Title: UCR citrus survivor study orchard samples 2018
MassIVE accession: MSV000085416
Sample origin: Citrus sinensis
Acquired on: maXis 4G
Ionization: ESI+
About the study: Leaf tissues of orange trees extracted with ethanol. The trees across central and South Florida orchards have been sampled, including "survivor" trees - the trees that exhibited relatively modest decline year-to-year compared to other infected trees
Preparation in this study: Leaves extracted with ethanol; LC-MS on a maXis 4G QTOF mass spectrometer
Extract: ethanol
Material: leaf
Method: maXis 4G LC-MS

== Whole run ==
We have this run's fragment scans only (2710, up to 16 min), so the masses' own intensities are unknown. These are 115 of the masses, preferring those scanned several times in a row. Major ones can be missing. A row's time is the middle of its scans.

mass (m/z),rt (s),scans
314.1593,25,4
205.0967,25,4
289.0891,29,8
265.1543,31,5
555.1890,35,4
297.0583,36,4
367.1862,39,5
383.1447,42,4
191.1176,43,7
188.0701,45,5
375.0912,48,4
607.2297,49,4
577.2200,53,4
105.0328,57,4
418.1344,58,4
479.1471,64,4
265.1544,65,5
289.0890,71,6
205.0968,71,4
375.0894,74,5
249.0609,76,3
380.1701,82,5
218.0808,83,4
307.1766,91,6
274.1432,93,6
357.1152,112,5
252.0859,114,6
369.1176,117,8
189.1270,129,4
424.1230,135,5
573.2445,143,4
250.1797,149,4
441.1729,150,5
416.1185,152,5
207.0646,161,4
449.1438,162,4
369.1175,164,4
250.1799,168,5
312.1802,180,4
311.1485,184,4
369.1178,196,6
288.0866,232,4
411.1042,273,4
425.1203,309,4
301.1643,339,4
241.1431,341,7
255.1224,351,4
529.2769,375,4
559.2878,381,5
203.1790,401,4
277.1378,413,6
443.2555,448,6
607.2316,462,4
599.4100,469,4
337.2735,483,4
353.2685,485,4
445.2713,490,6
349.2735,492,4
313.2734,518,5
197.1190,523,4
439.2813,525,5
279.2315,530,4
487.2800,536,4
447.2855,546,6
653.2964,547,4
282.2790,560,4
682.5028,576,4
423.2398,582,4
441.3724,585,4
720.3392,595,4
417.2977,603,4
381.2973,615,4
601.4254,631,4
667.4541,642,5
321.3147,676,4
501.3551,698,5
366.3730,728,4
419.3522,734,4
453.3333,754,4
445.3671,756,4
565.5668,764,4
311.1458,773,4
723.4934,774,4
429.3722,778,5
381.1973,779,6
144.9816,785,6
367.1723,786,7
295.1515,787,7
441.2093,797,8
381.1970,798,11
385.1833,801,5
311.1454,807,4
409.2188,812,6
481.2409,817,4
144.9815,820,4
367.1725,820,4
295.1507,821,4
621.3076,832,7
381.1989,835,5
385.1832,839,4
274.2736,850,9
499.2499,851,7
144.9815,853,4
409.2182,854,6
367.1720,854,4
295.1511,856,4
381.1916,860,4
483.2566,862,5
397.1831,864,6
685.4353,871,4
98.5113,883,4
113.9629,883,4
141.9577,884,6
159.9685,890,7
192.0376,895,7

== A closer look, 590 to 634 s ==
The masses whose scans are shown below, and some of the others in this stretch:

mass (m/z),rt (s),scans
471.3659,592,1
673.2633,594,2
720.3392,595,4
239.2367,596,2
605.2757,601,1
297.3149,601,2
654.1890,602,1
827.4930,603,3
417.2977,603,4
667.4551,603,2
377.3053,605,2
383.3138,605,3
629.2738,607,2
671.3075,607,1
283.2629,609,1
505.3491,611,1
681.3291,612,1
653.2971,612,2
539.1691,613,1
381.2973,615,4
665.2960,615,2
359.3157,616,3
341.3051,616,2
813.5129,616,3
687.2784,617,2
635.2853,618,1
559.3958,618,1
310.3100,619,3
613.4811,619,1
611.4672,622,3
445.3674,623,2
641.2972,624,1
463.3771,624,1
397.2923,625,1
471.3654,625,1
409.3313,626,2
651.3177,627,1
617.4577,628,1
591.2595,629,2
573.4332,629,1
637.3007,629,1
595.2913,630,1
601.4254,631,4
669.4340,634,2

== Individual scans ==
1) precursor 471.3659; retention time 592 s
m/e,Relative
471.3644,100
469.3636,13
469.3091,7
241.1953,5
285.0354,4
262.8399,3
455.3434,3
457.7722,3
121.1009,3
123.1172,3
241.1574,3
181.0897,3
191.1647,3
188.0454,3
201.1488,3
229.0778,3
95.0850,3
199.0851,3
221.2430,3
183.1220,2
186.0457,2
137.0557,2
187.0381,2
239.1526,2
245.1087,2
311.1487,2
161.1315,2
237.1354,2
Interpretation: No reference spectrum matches. No formula scored well. By mass alone: 161.1315 C12H17+, 123.1172 C9H15+, 121.1009 C9H13+, 95.0850 C7H11+.

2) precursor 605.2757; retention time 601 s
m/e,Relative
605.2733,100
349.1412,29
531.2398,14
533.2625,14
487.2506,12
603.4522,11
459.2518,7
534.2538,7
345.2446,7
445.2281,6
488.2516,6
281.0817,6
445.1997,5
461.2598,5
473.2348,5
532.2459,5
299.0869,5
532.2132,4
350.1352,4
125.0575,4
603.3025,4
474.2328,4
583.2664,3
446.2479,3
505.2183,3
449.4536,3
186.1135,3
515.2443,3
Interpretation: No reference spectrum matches. No formula scored well. Mass differences fit C5H8O4 to 473.2348.

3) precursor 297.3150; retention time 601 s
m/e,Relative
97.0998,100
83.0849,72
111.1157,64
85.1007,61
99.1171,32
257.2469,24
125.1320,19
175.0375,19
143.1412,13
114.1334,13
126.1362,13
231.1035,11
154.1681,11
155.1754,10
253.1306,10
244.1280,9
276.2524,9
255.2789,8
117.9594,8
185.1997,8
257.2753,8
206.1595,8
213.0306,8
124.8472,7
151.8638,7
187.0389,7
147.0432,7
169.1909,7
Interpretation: The ion is C20H41O+.
Assigned peaks:
- 125.1320: C9H17+
- 111.1157: C8H15+
- 99.1171: C7H15+
- 97.0998: C7H13+
- 85.1007: C6H13+
- 83.0849: C6H11+

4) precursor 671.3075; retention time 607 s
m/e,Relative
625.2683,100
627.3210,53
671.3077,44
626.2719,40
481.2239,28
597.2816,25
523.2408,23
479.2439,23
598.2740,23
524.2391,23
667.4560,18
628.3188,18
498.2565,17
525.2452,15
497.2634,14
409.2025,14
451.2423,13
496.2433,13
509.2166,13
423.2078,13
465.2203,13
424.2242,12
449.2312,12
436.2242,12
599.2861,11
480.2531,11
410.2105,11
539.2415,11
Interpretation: Level 4: C35H39FN8O5 | [M+H]+.
Assigned peaks:
- 671.3077: precursor
- 627.3210: C34H40FN8O3+ (loss of CO2)
- 625.2683: C33H34FN8O4+ (loss of C2H6O)
- 598.2740: C32H36N7O5+ (loss of C3H4FN)
- 525.2452: C31H33N4O4+

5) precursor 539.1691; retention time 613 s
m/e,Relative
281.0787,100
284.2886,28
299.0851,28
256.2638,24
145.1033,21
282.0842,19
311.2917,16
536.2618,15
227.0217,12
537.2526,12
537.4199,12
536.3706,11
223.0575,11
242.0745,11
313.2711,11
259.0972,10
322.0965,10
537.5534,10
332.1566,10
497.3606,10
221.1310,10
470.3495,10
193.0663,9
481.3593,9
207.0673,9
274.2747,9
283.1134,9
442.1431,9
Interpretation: The ion is C30H28NaO8+. This scan alone may not settle the call.

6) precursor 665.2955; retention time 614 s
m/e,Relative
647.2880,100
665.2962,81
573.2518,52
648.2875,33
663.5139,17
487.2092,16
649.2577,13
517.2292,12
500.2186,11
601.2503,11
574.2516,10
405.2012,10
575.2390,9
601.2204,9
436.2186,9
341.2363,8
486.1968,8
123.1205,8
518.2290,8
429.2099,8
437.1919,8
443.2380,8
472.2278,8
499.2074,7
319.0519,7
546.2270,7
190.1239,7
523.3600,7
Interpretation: Ion formula probably C38H41N4O7+. This scan alone may not settle the call.

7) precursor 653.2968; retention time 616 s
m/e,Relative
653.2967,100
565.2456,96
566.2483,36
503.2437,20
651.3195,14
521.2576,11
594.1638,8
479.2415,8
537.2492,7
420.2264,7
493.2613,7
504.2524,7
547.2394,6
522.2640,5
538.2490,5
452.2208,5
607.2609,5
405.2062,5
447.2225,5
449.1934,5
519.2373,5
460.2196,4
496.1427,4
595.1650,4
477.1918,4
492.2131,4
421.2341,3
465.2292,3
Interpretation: Ion formula probably C37H41N4O7+. Another ion of the same compound would help confirm this.
Assigned peaks:
- 653.2967: precursor
- 565.2456: C35H35NO6+•
- 547.2394: C31H35N2O7+
- 538.2490: C36H32N3O2+
- 537.2492: C32H33N4O4+
- 522.2640: C34H36NO4+
- 504.2524: C34H34NO3+
- 503.2437: C32H31N4O2+
- 460.2196: C27H30N3O4+
- 452.2208: C30H30NO3+
- 447.2225: C22H31N4O6+
- 420.2264: C25H30N3O3+

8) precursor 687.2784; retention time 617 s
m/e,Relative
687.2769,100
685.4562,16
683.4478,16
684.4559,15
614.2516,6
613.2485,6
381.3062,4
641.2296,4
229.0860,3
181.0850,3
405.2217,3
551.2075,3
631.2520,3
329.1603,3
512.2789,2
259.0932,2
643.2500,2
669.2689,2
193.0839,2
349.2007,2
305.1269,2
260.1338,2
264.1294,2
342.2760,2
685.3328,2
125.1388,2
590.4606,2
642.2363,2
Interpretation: Ion formula probably C38H40N4NaO7+. Another ion of the same compound would help confirm this.

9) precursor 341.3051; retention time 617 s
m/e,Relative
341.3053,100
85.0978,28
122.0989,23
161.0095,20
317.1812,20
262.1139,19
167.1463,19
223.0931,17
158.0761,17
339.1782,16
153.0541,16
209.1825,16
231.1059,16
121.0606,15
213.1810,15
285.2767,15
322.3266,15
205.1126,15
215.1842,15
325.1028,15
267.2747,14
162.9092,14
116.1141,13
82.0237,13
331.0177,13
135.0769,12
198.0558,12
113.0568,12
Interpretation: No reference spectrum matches. No formula scored well.

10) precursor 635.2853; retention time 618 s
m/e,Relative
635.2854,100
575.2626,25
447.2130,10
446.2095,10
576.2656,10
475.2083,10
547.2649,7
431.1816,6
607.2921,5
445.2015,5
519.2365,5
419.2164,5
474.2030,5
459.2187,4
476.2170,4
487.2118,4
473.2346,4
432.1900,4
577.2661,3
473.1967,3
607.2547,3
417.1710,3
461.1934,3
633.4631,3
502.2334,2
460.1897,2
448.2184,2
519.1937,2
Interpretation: Likely formula C37H38N4O6 ([M+H]+, ion C37H39N4O6+). Class: Tetrapyrroles and derivatives.
Assigned peaks:
- 635.2854: precursor
- 607.2921: C36H39N4O5+ (loss of CO)
- 607.2547: C35H35N4O6+ (loss of C2H4)
- 575.2626: C35H35N4O4+ (loss of C2H4O2)
- 519.2365: C32H31N4O3+
- 476.2170: C27H30N3O5+
- 460.1897: C31H26NO3+
- 459.2187: C30H27N4O+
- 447.2130: C28H31O5+
- 446.2095: C31H28NO2+
- 432.1900: C25H26N3O4+
- 419.2164: C22H31N2O6+

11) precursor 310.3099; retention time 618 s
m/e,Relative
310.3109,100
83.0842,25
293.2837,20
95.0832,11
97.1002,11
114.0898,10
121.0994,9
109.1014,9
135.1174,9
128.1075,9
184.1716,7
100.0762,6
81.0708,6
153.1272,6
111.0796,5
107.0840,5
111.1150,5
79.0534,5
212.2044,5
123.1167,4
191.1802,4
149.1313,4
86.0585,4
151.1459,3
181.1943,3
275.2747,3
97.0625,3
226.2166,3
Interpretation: The ion is C20H40NO+. This scan alone may not settle the call.

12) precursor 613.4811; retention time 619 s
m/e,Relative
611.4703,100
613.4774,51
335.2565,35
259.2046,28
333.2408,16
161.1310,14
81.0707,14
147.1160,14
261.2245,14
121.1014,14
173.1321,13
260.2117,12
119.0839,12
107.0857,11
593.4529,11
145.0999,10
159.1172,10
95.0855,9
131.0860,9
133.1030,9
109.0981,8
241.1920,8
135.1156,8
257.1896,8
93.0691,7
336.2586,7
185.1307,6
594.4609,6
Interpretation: The ion is C39H65O5+. Class: Glycerolipids.
Assigned peaks:
- 335.2565: C21H35O3+
- 333.2408: C21H33O3+
- 260.2117: C18H28O+•
- 259.2046: C18H27O+
- 257.1896: C18H25O+
- 185.1307: C14H17+
- 173.1321: C13H17+
- 161.1310: C12H17+
- 147.1160: C11H15+
- 145.0999: C11H13+
- 135.1156: C10H15+
- 121.1014: C9H13+
- 107.0857: C8H11+
- 95.0855: C7H11+
- 93.0691: C7H9+

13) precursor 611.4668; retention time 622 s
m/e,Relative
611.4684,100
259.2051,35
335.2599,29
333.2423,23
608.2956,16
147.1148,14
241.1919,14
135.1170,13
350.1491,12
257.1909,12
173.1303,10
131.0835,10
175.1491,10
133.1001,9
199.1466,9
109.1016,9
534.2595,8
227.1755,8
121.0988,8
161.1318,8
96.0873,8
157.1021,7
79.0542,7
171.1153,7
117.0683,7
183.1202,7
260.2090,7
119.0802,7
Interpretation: The ion is C39H63O5+. This scan alone may not settle the call.

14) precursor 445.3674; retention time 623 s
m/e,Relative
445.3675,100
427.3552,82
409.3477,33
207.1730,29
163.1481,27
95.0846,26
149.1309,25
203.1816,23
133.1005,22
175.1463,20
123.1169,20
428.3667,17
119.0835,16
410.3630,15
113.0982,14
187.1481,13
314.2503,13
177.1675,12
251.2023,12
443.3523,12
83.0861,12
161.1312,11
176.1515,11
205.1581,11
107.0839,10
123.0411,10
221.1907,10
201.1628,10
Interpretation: The ion is C29H49O3+.
Assigned peaks:
- 445.3675: precursor
- 427.3552: C29H47O2+ (loss of H2O)
- 207.1730: C14H23O+
- 205.1581: C14H21O+
- 201.1628: C15H21+
- 187.1481: C14H19+
- 175.1463: C13H19+
- 163.1481: C12H19+
- 161.1312: C12H17+
- 149.1309: C11H17+
- 133.1005: C10H13+
- 123.1169: C9H15+
- 95.0846: C7H11+
- 83.0861: C6H11+

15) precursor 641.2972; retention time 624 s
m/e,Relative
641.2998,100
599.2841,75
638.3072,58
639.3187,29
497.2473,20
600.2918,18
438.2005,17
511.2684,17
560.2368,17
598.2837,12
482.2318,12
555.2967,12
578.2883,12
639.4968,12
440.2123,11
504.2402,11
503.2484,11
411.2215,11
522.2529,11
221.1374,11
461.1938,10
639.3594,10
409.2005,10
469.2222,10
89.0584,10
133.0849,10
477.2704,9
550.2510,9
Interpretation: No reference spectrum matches. No formula scored well. Mass differences fit C2H2O to 599.2841, C3H2O3 to 555.2967. By mass alone: 89.0584 C4H9O2+.

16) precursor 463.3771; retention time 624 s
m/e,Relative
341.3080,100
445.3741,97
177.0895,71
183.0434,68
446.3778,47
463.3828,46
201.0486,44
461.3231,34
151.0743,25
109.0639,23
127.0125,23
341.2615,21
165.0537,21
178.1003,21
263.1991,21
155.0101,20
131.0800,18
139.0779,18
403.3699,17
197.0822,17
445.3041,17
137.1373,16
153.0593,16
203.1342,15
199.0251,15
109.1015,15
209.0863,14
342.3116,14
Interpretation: The ion is C29H51O4+. This scan alone may not settle the call. Much of the strong signal is not assigned to this ion.

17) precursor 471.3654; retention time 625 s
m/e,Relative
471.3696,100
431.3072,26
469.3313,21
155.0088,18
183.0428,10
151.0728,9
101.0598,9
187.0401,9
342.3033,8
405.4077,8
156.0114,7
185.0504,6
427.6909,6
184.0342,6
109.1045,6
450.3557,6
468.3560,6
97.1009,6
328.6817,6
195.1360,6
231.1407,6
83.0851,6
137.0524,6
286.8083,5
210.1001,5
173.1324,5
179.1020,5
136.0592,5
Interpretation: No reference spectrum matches. No formula scored well. By mass alone: 173.1324 C13H17+, 101.0598 C5H9O2+, 97.1009 C7H13+, 83.0851 C6H11+.

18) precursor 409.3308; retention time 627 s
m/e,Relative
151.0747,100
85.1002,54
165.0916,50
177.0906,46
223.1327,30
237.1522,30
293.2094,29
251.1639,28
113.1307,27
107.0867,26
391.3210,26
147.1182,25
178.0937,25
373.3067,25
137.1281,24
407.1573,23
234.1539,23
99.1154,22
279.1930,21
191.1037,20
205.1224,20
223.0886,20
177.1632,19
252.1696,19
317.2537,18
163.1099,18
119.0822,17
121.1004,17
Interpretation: Ion formula probably C25H45O4+.

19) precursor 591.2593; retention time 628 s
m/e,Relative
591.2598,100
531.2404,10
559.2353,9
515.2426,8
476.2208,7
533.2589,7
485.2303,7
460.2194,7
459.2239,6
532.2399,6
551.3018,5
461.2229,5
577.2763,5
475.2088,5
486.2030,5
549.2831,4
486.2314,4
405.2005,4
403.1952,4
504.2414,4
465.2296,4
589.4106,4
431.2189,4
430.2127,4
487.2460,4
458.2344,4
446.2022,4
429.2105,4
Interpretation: Likely formula C35H34N4O5 ([M+H]+, ion C35H35N4O5+). This scan alone may not settle the call.
Assigned peaks:
- 591.2598: precursor
- 515.2426: C33H31N4O2+ (loss of C2H4O3)
- 504.2414: C33H32N2O3+•
- 476.2208: C32H30NO3+
- 475.2088: C30H27N4O2+
- 465.2296: C34H29N2+
- 461.2229: C31H29N2O2+
- 460.2194: C27H30N3O4+
- 459.2239: C28H31N2O4+
- 458.2344: C32H30N2O+•
- 405.2005: C24H27N3O3+•
- 403.1952: C20H27N4O5+

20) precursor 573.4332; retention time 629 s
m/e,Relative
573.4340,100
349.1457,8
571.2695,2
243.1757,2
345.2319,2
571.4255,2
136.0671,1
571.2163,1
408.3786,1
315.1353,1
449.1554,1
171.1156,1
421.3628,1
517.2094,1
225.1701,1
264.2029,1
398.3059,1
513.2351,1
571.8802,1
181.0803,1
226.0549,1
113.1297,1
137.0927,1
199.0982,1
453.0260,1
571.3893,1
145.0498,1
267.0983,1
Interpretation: Ion formula probably C30H62NaO8+. Another ion of the same compound would help confirm this.

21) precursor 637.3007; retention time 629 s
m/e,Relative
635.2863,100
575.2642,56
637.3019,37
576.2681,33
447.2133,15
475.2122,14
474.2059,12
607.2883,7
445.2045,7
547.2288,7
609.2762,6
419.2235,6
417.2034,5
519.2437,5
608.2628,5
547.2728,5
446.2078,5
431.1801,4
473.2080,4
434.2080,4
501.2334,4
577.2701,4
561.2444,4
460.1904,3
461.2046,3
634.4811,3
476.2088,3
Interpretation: Ion formula probably C37H41N4O6+.
Assigned peaks:
- 637.3019: precursor
- 607.2883: C36H39N4O5+ (loss of CH2O)
- 576.2681: C35H36N4O4+•
- 575.2642: C35H35N4O4+ (loss of C2H6O2)
- 547.2288: C33H31N4O4+ (loss of C4H10O2)
- 519.2437: C30H35N2O6+
- 474.2059: C32H28NO3+
- 447.2133: C28H31O5+
- 445.2045: C22H29N4O6+
- 431.1801: C34H23+

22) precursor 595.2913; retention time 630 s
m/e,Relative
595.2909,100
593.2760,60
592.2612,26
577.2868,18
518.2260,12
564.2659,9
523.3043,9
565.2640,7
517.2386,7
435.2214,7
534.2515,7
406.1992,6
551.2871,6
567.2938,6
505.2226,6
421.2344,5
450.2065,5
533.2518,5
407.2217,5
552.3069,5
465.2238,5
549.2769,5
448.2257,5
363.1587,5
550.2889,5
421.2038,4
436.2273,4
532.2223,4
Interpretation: Ion formula probably C35H39N4O5+. This scan alone may not settle the call.

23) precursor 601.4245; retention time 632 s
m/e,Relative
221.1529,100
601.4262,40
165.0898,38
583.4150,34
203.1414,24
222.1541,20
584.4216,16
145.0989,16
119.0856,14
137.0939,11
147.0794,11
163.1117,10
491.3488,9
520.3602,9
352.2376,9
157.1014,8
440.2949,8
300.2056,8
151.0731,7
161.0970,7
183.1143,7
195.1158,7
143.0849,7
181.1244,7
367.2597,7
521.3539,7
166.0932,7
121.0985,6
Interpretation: The ion is C40H57O4+. Class: Prenol lipids.
Assigned peaks:
- 601.4262: precursor
- 584.4216: C40H56O3+•
- 583.4150: C40H55O3+ (loss of H2O)
- 491.3488: C33H47O3+
- 367.2597: C25H35O2+
- 221.1529: C14H21O2+
- 203.1414: C14H19O+
- 195.1158: C15H15+
- 165.0898: C10H13O2+
- 163.1117: C11H15O+
- 157.1014: C12H13+
- 147.0794: C10H11O+
- 143.0849: C11H11+
- 119.0856: C9H11+

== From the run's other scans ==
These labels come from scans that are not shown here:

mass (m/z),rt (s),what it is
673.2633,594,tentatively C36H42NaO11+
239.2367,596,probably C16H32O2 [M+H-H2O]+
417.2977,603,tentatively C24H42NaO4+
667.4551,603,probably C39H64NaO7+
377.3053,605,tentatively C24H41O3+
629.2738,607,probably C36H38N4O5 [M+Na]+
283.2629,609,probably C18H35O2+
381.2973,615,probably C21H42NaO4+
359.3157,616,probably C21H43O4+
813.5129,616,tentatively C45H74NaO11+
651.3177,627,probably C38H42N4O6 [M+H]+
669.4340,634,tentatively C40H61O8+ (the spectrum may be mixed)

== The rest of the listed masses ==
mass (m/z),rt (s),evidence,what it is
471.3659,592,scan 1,unlabelled
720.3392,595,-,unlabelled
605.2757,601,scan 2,unlabelled
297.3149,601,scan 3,C20H41O+
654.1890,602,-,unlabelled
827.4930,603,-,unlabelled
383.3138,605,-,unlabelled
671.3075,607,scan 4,probably C35H39FN8O5 [M+H]+
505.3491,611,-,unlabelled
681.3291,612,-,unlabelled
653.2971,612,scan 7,tentatively C37H41N4O7+
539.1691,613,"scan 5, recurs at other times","probably C30H28NaO8+ (perhaps background, or a peak's tail)"
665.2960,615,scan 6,tentatively C38H41N4O7+
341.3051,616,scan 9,unlabelled
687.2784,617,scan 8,tentatively C38H40N4NaO7+
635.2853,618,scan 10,probably C37H38N4O6 [M+H]+
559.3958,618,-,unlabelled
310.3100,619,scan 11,probably C20H40NO+
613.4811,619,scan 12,C39H65O5+
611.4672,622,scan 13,probably C39H63O5+
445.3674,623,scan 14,C29H49O3+
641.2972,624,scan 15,unlabelled
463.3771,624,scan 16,probably C29H51O4+ (the spectrum may be mixed)
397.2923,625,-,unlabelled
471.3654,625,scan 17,unlabelled
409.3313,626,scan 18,tentatively C25H45O4+
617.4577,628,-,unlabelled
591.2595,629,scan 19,probably C35H34N4O5 [M+H]+
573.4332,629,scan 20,tentatively C30H62NaO8+
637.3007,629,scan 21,tentatively C37H41N4O6+
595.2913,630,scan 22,tentatively C35H39N4O5+
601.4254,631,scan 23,C40H57O4+